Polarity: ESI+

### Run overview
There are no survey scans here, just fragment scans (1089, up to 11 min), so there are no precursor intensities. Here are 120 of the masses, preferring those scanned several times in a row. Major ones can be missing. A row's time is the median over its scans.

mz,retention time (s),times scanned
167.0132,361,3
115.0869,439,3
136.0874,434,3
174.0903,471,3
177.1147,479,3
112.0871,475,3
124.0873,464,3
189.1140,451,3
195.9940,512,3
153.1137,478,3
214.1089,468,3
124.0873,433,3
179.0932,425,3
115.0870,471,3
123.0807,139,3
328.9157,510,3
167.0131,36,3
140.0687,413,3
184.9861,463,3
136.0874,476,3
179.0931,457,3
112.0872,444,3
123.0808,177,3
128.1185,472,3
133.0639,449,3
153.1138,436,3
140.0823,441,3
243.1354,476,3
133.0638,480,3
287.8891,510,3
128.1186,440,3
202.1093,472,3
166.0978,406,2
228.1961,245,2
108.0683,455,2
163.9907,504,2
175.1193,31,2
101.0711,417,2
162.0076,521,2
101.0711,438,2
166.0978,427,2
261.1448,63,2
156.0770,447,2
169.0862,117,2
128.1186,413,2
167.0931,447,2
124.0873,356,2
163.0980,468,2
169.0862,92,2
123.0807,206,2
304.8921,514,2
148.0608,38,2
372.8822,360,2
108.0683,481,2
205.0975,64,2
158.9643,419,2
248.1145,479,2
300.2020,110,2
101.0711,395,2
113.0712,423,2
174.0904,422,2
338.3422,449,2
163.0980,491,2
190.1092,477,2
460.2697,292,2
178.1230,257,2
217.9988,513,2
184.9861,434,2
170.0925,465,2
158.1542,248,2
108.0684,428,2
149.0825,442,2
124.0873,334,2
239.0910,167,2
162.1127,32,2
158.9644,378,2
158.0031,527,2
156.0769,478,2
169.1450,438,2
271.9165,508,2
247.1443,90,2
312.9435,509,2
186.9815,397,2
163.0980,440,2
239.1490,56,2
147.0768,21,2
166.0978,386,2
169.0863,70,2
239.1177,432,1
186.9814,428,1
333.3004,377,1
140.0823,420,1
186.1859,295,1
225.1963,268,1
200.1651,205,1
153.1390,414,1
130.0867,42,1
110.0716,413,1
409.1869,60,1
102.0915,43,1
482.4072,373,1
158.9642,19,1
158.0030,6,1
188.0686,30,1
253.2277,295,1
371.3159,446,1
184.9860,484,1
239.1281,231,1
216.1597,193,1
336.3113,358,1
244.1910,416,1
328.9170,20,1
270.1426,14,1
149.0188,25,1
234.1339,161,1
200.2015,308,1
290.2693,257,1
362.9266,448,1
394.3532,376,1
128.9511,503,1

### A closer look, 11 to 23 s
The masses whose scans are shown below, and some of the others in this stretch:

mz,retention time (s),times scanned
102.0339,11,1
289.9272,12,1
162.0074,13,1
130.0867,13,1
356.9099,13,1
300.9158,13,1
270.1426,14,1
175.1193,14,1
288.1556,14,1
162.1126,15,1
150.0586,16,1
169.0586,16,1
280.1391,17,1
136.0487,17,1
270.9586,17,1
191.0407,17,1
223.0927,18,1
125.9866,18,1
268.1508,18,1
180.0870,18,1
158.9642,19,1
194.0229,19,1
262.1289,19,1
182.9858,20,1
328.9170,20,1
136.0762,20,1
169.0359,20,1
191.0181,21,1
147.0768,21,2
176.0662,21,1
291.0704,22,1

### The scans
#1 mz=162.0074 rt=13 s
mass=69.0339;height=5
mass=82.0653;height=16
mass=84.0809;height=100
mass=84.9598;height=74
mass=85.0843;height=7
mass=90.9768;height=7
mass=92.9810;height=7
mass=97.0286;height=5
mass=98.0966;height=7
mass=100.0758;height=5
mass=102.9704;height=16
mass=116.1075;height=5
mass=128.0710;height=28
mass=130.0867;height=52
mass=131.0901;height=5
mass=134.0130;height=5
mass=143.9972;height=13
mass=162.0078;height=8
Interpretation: Reads as calcium adduct ion (CaC3H8NO4+). (p = 0.68)

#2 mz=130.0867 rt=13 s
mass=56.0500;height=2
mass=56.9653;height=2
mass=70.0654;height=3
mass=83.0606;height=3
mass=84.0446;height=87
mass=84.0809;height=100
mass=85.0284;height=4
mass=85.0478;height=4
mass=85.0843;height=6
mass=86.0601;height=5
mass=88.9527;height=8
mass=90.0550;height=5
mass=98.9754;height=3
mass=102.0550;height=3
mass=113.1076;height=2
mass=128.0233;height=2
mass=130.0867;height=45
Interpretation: [M+H]+ of C6H11NO2; best candidate, uncertain: Pipecolic acid, O=C(O)C1CCCCN1. (p = 0.68).
Candidates for C6H11NO2 [M+H]+, with the chance of each:
- Pipecolic acid, O=C(O)C1CCCCN1, p=68%
- something else, p=32%
Annotated peaks:
- m/z 130.0867 C6H12NO2+ (precursor)
- m/z 90.0550 C3H8NO2+ (C3H4 lost)
- m/z 86.0601 C4H8NO+ (C2H4O lost)
- m/z 84.0809 C5H10N+ (CH2O2 lost)
- m/z 84.0446 C4H6NO+ (C2H6O lost)

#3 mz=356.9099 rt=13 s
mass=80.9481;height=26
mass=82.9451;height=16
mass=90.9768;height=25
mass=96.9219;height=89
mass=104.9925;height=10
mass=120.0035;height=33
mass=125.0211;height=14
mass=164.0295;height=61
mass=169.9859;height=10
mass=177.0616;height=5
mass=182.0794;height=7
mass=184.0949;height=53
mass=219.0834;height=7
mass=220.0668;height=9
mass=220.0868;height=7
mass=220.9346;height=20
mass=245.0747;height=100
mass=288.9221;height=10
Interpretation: Likely inorganic or metal-containing ion. This scan alone may not settle the call. (p = 0.78)

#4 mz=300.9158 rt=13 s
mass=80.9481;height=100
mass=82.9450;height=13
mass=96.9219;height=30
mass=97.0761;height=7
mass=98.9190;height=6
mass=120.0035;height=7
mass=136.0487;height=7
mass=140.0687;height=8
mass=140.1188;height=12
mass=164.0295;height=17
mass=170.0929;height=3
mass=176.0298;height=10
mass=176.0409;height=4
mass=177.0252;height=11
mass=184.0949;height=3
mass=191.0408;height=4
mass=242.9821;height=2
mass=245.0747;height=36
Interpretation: Likely inorganic or metal-containing ion. This scan alone may not settle the call. (p = 0.78)

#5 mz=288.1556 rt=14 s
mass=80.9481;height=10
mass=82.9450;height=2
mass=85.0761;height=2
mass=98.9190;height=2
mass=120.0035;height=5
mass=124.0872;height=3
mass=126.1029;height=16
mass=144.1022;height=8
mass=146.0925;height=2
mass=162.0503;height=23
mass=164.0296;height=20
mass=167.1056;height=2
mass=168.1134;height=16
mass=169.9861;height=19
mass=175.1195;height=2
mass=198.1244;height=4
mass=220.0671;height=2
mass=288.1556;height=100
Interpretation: Neutral losses: C6H10O5 to 126.1029, C8H13NO5 to 85.0761. By mass alone: 168.1134 C8H14N3O+, 146.0925 C5H12N3O2+, 144.1022 C7H14NO2+, 126.1029 C6H12N3+, 124.0872 C6H10N3+, 85.0761 C4H9N2+.

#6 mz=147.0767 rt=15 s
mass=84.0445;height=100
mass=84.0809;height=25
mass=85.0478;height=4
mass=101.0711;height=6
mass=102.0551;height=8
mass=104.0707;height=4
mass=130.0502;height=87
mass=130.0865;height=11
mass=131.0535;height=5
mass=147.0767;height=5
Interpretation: Neutral formula C5H10N2O3 ([M+H]+); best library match Glutamine, SMILES N=C(O)CCC(N)C(=O)O.
Annotated peaks:
- m/z 147.0767 C5H11N2O3+ (precursor)
- m/z 130.0502 C5H8NO3+ (NH3 lost)
- m/z 102.0551 C4H8NO2+ (CH3NO lost)
- m/z 101.0711 C4H9N2O+ (CH2O2 lost)
- m/z 84.0445 C4H6NO+ (CH5NO2 lost)

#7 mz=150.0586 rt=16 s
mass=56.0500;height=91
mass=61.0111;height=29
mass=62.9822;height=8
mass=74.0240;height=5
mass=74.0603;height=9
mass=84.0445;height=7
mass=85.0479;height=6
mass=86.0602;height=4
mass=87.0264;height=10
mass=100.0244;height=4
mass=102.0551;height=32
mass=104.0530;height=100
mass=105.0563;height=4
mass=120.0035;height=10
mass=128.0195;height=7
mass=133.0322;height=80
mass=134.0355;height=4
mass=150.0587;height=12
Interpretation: Methionine, C5H11NO2S, [M+H]+, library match (level 2). SMILES CSCCC(N)C(=O)O.
Annotated peaks:
- m/z 150.0587 C5H12NO2S+ (precursor)
- m/z 133.0322 C5H9O2S+ (NH3 lost)
- m/z 104.0530 C4H10NS+ (CH2O2 lost)
- m/z 102.0551 C4H8NO2+ (CH4S lost)
- m/z 87.0264 C4H7S+ (CH5NO2 lost)
- m/z 84.0445 C4H6NO+
- m/z 74.0603 C3H8NO+ (C2H4OS lost)
- m/z 74.0240 C2H4NO2+ (C3H8S lost)
- m/z 61.0111 C2H5S+ (C3H7NO2 lost)
- m/z 56.0500 C3H6N+ (C2H6O2S lost)

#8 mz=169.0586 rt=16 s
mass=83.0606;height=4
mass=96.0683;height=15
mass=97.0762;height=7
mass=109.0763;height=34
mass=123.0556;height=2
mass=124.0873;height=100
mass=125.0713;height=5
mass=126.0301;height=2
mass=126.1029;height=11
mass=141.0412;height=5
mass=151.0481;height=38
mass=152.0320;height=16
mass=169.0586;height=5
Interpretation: Appears at about the same time as scan 6, and the two masses fit one molecule, C5H10N2O3, as [M+H]+ there and [M+Na]+ here. The ion is then C5H10N2NaO3+.

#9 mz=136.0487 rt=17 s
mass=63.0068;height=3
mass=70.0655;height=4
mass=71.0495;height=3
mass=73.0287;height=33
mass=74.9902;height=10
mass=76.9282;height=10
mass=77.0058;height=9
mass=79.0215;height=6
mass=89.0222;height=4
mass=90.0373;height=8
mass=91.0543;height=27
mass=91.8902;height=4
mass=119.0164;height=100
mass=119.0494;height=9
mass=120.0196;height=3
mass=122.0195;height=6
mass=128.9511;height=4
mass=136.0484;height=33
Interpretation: By mass alone: 73.0287 C3H5O2+.

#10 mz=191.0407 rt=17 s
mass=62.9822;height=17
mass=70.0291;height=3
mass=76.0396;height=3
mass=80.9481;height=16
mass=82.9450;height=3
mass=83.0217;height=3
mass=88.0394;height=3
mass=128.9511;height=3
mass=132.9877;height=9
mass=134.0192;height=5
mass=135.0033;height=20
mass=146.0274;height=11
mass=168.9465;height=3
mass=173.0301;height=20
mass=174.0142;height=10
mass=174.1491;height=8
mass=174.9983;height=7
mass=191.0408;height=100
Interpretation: Elutes with scan 6, and the two masses fit one molecule, C5H10N2O3, as [M+H]+ there and [M+2Na-H]+ here. Without that clue: Neutral losses: NH3 to 174.0142, H2O to 173.0301.

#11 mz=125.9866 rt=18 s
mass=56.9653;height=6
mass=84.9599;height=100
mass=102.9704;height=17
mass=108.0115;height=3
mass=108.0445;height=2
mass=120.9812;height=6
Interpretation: Reads as calcium adduct ion (CaC3H4NO2+). (p = 0.65)

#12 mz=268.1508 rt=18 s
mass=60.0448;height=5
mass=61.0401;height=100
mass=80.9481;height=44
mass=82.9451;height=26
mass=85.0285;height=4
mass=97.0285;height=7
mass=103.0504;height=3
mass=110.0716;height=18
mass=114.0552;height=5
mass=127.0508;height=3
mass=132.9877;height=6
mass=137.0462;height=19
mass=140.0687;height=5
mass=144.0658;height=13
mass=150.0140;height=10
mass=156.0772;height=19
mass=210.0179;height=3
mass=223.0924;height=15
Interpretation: Neutral losses: C2H7N to 223.0924. By mass alone: 144.0658 C6H10NO3+, 137.0462 C5H5N4O+.

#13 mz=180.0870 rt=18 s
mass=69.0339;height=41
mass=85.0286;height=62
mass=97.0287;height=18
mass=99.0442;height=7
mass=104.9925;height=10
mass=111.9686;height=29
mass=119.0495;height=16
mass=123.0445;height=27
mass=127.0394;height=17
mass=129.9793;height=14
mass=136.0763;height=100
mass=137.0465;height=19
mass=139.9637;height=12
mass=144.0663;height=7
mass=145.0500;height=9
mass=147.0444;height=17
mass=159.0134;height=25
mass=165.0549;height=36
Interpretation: Ion formula probably C6H14NO5+. This scan alone may not settle the call. Much of the strong signal is not assigned to this ion.

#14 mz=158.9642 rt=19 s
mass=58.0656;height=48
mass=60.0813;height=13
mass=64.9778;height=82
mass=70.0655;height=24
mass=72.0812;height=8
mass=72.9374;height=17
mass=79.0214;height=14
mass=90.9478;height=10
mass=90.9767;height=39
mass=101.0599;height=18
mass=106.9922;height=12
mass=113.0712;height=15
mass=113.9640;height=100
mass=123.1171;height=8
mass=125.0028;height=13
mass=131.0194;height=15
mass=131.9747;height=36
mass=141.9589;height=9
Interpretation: Likely salt cluster ion. This scan alone may not settle the call. (p = 0.78)

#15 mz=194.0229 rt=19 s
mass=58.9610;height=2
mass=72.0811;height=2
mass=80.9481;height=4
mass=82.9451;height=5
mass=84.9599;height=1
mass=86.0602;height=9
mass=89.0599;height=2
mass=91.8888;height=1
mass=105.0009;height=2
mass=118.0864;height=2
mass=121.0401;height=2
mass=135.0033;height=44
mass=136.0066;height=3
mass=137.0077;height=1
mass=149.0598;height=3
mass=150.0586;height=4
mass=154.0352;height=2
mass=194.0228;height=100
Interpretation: Comes out with scan 7, and together they fit one molecule, C5H11NO2S, as [M+H]+ there and [M+2Na-H]+ here. Without that clue: By mass alone: 89.0599 C4H9O2+, 86.0602 C4H8NO+.

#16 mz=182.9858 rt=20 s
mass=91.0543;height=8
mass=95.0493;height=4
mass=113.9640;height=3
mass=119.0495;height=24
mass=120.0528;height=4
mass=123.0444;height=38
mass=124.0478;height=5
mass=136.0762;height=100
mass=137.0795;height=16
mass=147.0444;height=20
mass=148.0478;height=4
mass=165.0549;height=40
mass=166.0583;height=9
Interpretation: Reads as iron adduct ion (FeC5H7N2O2+). This scan alone may not settle the call. (p = 0.76)

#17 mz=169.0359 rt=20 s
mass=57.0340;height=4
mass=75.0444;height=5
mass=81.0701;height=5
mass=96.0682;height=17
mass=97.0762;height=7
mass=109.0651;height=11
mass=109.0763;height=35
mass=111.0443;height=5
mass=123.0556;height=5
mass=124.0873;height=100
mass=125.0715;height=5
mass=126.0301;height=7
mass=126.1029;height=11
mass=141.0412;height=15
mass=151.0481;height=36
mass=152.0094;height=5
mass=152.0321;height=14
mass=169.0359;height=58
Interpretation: Composition C5H5N4O3+; not identified further. Much of the strong signal is not assigned to this ion.

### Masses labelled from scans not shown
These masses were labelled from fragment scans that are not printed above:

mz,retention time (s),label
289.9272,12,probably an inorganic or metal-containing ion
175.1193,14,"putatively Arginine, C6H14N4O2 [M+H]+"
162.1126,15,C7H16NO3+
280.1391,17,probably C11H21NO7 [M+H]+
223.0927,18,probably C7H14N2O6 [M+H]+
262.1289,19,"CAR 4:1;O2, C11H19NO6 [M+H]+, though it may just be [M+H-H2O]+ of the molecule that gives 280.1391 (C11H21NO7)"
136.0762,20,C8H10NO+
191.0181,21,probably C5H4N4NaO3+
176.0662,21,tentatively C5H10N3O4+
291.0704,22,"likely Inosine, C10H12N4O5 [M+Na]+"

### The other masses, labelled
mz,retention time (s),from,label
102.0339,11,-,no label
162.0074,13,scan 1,probably a calcium adduct ion
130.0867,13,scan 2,"tentatively Pipecolic acid, C6H11NO2 [M+H]+"
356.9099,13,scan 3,probably an inorganic or metal-containing ion
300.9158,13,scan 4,probably an inorganic or metal-containing ion
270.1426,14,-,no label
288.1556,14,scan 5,no label
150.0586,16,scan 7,"putatively Methionine, C5H11NO2S [M+H]+"
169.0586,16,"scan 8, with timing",probably [M+Na]+ of the molecule that gives 147.0768 (putatively Glutamine)
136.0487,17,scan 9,no label
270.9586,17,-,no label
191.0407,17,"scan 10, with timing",probably [M+2Na-H]+ of the molecule that gives 147.0768 (putatively Glutamine)
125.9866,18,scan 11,probably a calcium adduct ion
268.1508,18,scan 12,no label
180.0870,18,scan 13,tentatively C6H14NO5+ (the spectrum may be mixed)
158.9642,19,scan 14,probably a salt cluster ion
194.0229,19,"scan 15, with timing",probably [M+2Na-H]+ of the molecule that gives 150.0586 (putatively Methionine)
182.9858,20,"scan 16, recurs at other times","probably an iron adduct ion (perhaps background, or a peak's tail)"
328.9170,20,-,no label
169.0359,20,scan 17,probably C5H5N4O3+ (the spectrum may be mixed)
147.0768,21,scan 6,"putatively Glutamine, C5H10N2O3 [M+H]+"

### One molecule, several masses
- At 16 s, 2 masses probably come from one molecule, putatively Methionine (C5H11NO2S): 150.0586 [M+H]+ and 194.0229 [M+2Na-H]+.
- At 21 s, 3 masses probably come from one molecule, putatively Glutamine (C5H10N2O3): 147.0768 [M+H]+, 169.0586 [M+Na]+ and 191.0407 [M+2Na-H]+.